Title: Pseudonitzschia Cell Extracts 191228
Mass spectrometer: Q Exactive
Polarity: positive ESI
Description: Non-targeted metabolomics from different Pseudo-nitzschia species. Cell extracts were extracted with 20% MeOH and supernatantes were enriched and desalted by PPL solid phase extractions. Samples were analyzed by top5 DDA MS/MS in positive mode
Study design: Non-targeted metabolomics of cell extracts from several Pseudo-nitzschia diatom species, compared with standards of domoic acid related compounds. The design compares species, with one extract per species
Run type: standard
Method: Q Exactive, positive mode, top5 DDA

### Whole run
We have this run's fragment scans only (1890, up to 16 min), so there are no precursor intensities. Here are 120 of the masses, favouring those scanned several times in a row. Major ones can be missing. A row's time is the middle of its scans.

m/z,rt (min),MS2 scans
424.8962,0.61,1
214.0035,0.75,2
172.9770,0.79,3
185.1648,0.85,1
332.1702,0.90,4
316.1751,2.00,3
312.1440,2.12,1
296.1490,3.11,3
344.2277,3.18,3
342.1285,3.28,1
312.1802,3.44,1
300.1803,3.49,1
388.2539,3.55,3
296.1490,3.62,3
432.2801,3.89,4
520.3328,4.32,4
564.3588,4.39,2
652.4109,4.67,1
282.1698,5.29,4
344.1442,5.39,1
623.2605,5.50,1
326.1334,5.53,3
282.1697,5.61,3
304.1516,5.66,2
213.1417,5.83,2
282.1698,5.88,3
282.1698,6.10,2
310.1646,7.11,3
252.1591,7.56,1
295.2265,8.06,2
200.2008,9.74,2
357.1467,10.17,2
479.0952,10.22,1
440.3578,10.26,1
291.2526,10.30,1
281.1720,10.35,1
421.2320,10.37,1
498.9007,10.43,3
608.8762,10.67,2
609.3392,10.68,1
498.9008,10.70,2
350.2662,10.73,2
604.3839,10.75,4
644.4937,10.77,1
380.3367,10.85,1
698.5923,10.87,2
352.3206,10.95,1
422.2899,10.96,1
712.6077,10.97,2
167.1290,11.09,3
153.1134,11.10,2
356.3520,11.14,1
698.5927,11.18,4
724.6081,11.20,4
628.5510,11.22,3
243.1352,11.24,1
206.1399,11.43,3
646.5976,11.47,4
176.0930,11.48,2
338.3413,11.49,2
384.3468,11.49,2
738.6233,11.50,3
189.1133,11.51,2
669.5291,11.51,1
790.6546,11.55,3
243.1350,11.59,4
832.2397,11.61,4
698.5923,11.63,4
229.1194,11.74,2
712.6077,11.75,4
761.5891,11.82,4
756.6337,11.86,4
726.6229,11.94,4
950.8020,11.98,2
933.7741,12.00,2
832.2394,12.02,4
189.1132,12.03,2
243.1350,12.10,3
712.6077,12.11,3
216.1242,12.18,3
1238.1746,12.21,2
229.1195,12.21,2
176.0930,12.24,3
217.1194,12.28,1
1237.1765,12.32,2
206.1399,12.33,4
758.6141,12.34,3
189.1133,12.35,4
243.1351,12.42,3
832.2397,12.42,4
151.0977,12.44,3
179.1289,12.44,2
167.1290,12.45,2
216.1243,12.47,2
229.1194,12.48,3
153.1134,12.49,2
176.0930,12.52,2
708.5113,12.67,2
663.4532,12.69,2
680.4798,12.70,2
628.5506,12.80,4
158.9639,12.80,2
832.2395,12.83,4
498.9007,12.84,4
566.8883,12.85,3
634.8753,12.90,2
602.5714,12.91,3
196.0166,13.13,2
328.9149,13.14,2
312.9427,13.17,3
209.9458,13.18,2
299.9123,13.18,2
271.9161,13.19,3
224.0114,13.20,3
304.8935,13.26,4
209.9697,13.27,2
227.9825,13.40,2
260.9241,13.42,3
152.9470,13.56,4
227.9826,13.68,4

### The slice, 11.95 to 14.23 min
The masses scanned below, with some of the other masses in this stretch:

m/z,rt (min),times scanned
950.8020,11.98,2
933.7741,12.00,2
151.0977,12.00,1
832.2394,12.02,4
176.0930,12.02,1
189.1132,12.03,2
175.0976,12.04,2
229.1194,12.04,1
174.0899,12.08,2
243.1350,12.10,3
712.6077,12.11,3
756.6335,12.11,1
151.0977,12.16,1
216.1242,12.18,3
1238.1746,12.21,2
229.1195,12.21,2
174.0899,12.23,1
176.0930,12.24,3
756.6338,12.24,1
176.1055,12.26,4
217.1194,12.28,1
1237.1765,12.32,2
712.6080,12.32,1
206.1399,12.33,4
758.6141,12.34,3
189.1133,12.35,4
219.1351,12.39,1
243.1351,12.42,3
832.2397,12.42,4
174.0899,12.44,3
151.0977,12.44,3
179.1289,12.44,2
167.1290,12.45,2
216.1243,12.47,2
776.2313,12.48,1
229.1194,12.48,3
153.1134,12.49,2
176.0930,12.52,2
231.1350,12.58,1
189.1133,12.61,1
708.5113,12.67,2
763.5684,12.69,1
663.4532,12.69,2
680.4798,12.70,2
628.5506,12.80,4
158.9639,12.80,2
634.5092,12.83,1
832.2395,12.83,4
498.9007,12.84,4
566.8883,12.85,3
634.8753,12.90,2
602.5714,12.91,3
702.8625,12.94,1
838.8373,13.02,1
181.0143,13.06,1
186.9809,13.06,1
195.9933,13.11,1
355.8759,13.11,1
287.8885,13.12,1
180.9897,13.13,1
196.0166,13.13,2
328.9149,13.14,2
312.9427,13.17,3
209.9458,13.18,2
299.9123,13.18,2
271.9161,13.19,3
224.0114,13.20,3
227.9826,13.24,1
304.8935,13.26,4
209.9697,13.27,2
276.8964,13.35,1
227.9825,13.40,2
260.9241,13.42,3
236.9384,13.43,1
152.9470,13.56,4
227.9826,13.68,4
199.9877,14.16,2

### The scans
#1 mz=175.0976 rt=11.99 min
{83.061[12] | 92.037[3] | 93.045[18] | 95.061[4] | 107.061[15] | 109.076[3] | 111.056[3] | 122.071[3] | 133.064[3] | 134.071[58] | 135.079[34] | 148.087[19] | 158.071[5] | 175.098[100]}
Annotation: Composition C9H11N4+; not identified further.
Peak formulas, by exact mass:
  83.061 = C4H7N2+ (C5H4N2 lost)
  93.045 = C5H5N2+ (C4H6N2 lost)
  95.061 = C5H7N2+ (C4H4N2 lost)
  107.061 = C6H7N2+ (C3H4N2 lost)
  109.076 = C6H9N2+ (C3H2N2 lost)
  122.071 = C6H8N3+ (C3H3N lost)
  134.071 = C7H8N3+ (C2H3N lost)
  135.079 = C7H9N3+•
  148.087 = C8H10N3+ (HCN lost)
  158.071 = C9H8N3+ (NH3 lost)
  175.098 = C9H11N4+ (precursor)

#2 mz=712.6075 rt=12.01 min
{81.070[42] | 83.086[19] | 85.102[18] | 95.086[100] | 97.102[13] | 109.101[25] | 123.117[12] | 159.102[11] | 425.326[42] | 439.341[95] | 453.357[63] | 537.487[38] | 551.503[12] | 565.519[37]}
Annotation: Tentative composition C42H82NO7+.

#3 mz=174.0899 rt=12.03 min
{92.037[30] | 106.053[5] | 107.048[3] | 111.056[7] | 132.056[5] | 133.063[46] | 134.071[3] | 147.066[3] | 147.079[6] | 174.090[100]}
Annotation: Neutral losses: HCN to 147.079. Formula: undetermined. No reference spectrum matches.

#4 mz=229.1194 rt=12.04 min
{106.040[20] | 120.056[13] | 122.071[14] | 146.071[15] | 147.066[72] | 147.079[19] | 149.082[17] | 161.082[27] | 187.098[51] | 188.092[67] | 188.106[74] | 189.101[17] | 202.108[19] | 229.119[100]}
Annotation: Tentative composition C11H13N6+.
Peak formulas, by exact mass:
  106.040 = C5H4N3+ (C6H9N3 lost)
  120.056 = C6H6N3+ (C5H7N3 lost)
  122.071 = C6H8N3+ (C5H5N3 lost)
  146.071 = C8H8N3+ (C3H5N3 lost)
  147.066 = C7H7N4+ (C4H6N2 lost)
  147.079 = C8H9N3+•
  149.082 = C7H9N4+ (C4H4N2 lost)
  161.082 = C8H9N4+ (C3H4N2 lost)
  187.098 = C10H11N4+ (CH2N2 lost)
  188.106 = C10H12N4+•
  189.101 = C9H11N5+•
  202.108 = C10H12N5+ (HCN lost)
  229.119 = C11H13N6+ (precursor)

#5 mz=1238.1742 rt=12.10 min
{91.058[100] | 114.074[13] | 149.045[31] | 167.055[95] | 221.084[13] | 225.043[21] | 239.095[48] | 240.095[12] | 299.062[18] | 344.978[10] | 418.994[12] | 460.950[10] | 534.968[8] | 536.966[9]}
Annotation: Reads as siloxane background ion.

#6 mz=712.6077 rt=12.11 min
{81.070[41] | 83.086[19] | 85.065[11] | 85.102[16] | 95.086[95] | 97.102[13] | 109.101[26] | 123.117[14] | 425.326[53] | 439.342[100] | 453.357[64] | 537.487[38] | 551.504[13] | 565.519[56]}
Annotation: Tentative composition C42H82NO7+.

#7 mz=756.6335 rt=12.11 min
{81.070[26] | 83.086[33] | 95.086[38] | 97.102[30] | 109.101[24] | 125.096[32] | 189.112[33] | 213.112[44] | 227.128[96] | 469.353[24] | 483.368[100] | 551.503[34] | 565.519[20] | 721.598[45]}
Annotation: Composition C44H86NO8+; not identified further. Class: Glycerolipids.
Peak formulas, by exact mass:
  81.070 = C6H9+
  83.086 = C6H11+
  95.086 = C7H11+
  97.102 = C7H13+
  109.101 = C8H13+
  125.096 = C8H13O+
  189.112 = C9H17O4+
  213.112 = C11H17O4+
  227.128 = C12H19O4+
  469.353 = C27H49O6+
  565.519 = C36H69O4+ (C8H17NO4 lost)
  721.598 = C44H81O7+ (H2O + NH3 lost)

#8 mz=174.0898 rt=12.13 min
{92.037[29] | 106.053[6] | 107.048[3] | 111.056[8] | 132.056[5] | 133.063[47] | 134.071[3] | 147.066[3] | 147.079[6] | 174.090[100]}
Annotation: Neutral losses: HCN to 147.079. Formula: undetermined. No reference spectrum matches.

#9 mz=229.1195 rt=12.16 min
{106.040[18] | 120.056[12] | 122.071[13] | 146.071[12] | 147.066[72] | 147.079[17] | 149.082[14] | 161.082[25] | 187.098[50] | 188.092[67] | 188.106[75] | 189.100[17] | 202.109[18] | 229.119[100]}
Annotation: Tentative composition C11H13N6+.
Peak formulas, by exact mass:
  106.040 = C5H4N3+ (C6H9N3 lost)
  120.056 = C6H6N3+ (C5H7N3 lost)
  122.071 = C6H8N3+ (C5H5N3 lost)
  146.071 = C8H8N3+ (C3H5N3 lost)
  147.066 = C7H7N4+ (C4H6N2 lost)
  147.079 = C8H9N3+•
  149.082 = C7H9N4+ (C4H4N2 lost)
  161.082 = C8H9N4+ (C3H4N2 lost)
  187.098 = C10H11N4+ (CH2N2 lost)
  188.106 = C10H12N4+•
  189.100 = C9H11N5+•
  202.109 = C10H12N5+ (HCN lost)
  229.119 = C11H13N6+ (precursor)

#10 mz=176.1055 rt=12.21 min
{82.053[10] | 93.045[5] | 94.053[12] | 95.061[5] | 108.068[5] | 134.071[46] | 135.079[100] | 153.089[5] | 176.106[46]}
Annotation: Formula: undetermined. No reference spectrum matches.

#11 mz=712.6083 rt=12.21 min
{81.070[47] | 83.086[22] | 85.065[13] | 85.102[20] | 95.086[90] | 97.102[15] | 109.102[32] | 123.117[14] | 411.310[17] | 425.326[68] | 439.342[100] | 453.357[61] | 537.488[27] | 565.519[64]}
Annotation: Tentative composition C42H82NO7+.
Peak formulas, by exact mass:
  81.070 = C6H9+
  83.086 = C6H11+
  85.065 = C5H9O+
  85.102 = C6H13+
  95.086 = C7H11+
  97.102 = C7H13+
  109.102 = C8H13+
  123.117 = C9H15+
  439.342 = C26H47O5+
  537.488 = C34H65O4+ (C8H17NO3 lost)
  565.519 = C36H69O4+ (C6H13NO3 lost)

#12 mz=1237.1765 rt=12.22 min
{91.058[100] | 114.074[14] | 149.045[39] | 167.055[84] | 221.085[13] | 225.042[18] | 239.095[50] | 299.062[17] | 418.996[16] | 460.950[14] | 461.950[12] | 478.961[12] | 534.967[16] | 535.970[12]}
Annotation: Formula: undetermined. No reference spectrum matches.

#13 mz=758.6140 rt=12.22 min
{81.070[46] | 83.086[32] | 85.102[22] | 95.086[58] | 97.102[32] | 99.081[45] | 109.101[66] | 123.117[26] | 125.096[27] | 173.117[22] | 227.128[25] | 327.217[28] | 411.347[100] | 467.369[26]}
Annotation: Ranked ion formulas (unconfirmed): C43H84NO9+, score 0.81. The first would be C43H83NO9 as [M+H]+. Assuming C43H84NO9+: assigned product ions: 411.347 C25H47O4+, 327.217 C18H31O5+, 227.128 C12H19O4+, 173.117 C9H17O3+, 125.096 C8H13O+, 123.117 C9H15+, 109.101 C8H13+, 99.081 C6H11O+, 97.102 C7H13+, 95.086 C7H11+, 85.102 C6H13+, 83.086 C6H11+, 81.070 C6H9+. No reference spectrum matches.

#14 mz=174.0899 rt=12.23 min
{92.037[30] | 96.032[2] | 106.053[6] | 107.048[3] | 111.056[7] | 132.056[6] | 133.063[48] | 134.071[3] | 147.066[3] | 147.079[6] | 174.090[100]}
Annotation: Neutral losses: HCN to 147.079. Formula: undetermined. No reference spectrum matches.

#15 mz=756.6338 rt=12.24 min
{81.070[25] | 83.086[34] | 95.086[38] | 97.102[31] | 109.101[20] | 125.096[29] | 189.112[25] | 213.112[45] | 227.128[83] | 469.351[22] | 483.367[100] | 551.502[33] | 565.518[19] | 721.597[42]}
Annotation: Composition C44H86NO8+; not identified further.
Peak formulas, by exact mass:
  81.070 = C6H9+
  83.086 = C6H11+
  95.086 = C7H11+
  97.102 = C7H13+
  109.101 = C8H13+
  125.096 = C8H13O+
  189.112 = C9H17O4+
  213.112 = C11H17O4+
  227.128 = C12H19O4+

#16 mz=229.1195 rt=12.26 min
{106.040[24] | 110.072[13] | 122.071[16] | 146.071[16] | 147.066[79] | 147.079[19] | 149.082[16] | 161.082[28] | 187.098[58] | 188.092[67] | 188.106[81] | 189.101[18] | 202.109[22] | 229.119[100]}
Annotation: Tentative composition C11H13N6+.
Peak formulas, by exact mass:
  106.040 = C5H4N3+ (C6H9N3 lost)
  110.072 = C5H8N3+ (C6H5N3 lost)
  122.071 = C6H8N3+ (C5H5N3 lost)
  146.071 = C8H8N3+ (C3H5N3 lost)
  147.066 = C7H7N4+ (C4H6N2 lost)
  147.079 = C8H9N3+•
  149.082 = C7H9N4+ (C4H4N2 lost)
  161.082 = C8H9N4+ (C3H4N2 lost)
  187.098 = C10H11N4+ (CH2N2 lost)
  188.106 = C10H12N4+•
  202.109 = C10H12N5+ (HCN lost)
  229.119 = C11H13N6+ (precursor)

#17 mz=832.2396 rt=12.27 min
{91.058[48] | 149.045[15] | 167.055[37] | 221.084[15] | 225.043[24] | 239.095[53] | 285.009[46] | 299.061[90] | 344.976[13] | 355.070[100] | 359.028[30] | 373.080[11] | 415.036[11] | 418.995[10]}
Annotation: Reads as siloxane background ion.

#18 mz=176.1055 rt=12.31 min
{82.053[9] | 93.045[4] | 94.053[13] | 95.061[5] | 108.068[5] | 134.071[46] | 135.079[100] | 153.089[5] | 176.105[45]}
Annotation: Formula: undetermined. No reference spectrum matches.

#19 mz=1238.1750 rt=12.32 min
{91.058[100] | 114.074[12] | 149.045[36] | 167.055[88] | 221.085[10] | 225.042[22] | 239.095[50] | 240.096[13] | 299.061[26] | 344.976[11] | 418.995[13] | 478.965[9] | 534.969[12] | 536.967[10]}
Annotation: Reads as siloxane background ion.

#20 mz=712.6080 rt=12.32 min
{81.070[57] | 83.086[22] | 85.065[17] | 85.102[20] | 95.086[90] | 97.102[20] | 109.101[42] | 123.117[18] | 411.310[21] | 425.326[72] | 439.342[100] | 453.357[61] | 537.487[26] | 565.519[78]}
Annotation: Tentative composition C42H82NO7+.
Peak formulas, by exact mass:
  81.070 = C6H9+
  83.086 = C6H11+
  85.065 = C5H9O+
  85.102 = C6H13+
  95.086 = C7H11+
  97.102 = C7H13+
  109.101 = C8H13+
  123.117 = C9H15+
  411.310 = C24H43O5+
  565.519 = C36H69O4+ (C6H13NO3 lost)

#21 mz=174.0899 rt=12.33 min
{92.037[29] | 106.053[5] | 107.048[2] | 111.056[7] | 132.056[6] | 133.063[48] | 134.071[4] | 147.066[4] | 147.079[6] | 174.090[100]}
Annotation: Neutral losses: HCN to 147.079. Formula: undetermined. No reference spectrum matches.

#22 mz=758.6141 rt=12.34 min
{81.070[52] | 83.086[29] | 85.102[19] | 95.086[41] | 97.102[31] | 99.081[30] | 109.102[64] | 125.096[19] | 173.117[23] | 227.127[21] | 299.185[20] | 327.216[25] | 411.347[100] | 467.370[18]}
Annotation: Reads as siloxane background ion. This scan alone may not settle the call.

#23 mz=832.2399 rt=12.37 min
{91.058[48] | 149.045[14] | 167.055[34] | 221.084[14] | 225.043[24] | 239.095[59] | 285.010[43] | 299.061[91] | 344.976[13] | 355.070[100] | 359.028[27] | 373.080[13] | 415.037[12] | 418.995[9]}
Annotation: Reads as siloxane background ion.

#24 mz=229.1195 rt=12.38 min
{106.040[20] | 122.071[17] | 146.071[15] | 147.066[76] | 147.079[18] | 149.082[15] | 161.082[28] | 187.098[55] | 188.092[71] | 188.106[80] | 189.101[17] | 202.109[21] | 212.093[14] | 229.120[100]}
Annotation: Tentative composition C11H13N6+.
Peak formulas, by exact mass:
  106.040 = C5H4N3+ (C6H9N3 lost)
  122.071 = C6H8N3+ (C5H5N3 lost)
  146.071 = C8H8N3+ (C3H5N3 lost)
  147.066 = C7H7N4+ (C4H6N2 lost)
  147.079 = C8H9N3+•
  149.082 = C7H9N4+ (C4H4N2 lost)
  161.082 = C8H9N4+ (C3H4N2 lost)
  187.098 = C10H11N4+ (CH2N2 lost)
  188.106 = C10H12N4+•
  202.109 = C10H12N5+ (HCN lost)
  212.093 = C11H10N5+ (NH3 lost)
  229.120 = C11H13N6+ (precursor)

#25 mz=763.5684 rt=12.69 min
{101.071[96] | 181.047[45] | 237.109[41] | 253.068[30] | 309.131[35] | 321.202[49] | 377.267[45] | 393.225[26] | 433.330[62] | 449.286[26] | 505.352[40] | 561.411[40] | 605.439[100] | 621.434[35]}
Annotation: Formula: undetermined. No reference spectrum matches.

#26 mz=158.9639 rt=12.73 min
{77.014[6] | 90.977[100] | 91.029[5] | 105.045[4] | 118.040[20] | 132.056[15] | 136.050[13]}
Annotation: Formula: undetermined. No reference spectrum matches.

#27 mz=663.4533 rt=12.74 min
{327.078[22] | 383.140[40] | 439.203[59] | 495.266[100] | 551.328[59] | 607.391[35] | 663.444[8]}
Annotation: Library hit: Tris(2,4-di-tert-butylphenyl)phosphate; C42H63O4P; [M+H]+; CC(C)(C)c1ccc(OP(=O)(Oc2ccc(C(C)(C)C)cc2C(C)(C)C)Oc2ccc(C(C)(C)C)cc2C(C)(C)C)c(C(C)(C)C)c1.
Peak formulas, by exact mass:
  551.328 = C34H48O4P+ (C8H16 lost)
  607.391 = C38H56O4P+ (C4H8 lost)

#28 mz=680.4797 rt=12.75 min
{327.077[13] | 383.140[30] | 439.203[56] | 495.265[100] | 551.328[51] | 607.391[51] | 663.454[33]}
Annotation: Appears at about the same time as scan 27, and the two masses fit one molecule, C42H63O4P, as [M+H]+ there and [M+NH4]+ here. So this ion is probably C42H67NO4P+.

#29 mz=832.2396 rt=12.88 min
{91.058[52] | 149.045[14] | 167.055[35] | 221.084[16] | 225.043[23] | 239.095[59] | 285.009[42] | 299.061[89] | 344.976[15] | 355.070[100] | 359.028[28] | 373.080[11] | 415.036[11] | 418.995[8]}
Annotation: Reads as siloxane background ion.

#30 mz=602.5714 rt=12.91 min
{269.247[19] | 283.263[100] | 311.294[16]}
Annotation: Tentative composition C36H76NO5+.

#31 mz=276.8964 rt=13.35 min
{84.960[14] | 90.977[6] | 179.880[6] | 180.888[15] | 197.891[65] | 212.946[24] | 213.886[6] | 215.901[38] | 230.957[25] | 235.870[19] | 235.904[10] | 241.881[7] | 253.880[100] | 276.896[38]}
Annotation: Reads as inorganic or metal-containing ion.

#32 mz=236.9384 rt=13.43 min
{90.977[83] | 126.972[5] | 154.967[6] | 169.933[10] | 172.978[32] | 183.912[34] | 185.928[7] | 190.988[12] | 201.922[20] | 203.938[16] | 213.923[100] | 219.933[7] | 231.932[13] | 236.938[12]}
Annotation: Reads as inorganic or metal-containing ion.

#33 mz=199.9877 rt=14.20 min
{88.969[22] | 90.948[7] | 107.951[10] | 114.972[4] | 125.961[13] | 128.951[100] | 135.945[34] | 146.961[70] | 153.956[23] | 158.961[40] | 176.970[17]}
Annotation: Reads as inorganic or metal-containing ion.

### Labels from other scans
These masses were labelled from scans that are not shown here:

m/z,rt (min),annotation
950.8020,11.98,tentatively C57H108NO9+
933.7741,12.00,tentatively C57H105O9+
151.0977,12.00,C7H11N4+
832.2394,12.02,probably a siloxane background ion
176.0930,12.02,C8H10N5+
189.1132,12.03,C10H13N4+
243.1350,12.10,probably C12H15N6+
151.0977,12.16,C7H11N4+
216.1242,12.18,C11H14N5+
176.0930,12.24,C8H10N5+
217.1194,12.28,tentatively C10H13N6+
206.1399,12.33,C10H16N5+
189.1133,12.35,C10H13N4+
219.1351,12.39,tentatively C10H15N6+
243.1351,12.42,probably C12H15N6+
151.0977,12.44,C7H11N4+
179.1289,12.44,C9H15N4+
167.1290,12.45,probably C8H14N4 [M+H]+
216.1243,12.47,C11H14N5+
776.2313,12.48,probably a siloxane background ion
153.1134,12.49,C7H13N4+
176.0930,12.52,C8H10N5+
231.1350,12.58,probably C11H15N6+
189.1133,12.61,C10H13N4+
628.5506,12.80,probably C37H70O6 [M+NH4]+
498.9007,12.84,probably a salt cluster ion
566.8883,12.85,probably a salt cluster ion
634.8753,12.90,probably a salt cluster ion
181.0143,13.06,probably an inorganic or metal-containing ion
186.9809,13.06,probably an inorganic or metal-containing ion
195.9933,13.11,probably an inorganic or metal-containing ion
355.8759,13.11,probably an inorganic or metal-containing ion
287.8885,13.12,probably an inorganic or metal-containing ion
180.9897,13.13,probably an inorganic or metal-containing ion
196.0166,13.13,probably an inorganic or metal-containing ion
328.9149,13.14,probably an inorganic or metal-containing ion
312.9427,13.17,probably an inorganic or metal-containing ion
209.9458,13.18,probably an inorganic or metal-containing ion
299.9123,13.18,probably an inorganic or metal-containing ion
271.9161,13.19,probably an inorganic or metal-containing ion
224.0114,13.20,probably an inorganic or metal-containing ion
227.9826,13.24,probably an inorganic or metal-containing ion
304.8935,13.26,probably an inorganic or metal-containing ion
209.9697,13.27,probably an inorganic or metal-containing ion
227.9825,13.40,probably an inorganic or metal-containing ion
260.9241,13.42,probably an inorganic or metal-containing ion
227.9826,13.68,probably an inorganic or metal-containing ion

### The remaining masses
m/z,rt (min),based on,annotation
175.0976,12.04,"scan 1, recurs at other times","C9H11N4+ (perhaps background, or a peak's tail)"
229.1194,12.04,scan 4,tentatively C11H13N6+
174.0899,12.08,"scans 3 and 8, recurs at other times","unknown (perhaps background, or a peak's tail)"
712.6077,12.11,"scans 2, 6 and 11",tentatively C42H82NO7+
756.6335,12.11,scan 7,C44H86NO8+
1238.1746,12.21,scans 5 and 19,probably a siloxane background ion
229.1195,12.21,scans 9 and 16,tentatively C11H13N6+
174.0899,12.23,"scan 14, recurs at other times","unknown (perhaps background, or a peak's tail)"
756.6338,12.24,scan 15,C44H86NO8+
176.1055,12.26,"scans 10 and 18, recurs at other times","unknown (perhaps background, or a peak's tail)"
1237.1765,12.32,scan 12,unknown
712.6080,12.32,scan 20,tentatively C42H82NO7+
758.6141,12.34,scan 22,probably a siloxane background ion
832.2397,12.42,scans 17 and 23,probably a siloxane background ion
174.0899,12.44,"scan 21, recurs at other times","unknown (perhaps background, or a peak's tail)"
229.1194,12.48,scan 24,tentatively C11H13N6+
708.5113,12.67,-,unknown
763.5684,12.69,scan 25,unknown
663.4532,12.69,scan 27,"putatively Tris(2,4-di-tert-butylphenyl)phosphate, C42H63O4P [M+H]+, usually a lab contaminant"
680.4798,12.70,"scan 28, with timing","probably [M+NH4]+ of the molecule that gives 663.4532 (putatively Tris(2,4-di-tert-butylphenyl)phosphate), usually a lab contaminant"
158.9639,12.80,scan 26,unknown
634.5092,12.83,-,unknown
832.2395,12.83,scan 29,probably a siloxane background ion
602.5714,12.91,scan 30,tentatively C36H76NO5+
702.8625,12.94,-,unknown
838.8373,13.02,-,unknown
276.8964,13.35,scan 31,probably an inorganic or metal-containing ion
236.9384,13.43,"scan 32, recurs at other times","probably an inorganic or metal-containing ion (perhaps background, or a peak's tail)"
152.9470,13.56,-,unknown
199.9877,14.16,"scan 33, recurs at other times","probably an inorganic or metal-containing ion (perhaps background, or a peak's tail)"

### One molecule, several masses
- At 12.69 min, 2 masses probably come from one molecule, putatively Tris(2,4-di-tert-butylphenyl)phosphate (C42H63O4P), usually a lab contaminant: 663.4532 [M+H]+ and 680.4798 [M+NH4]+.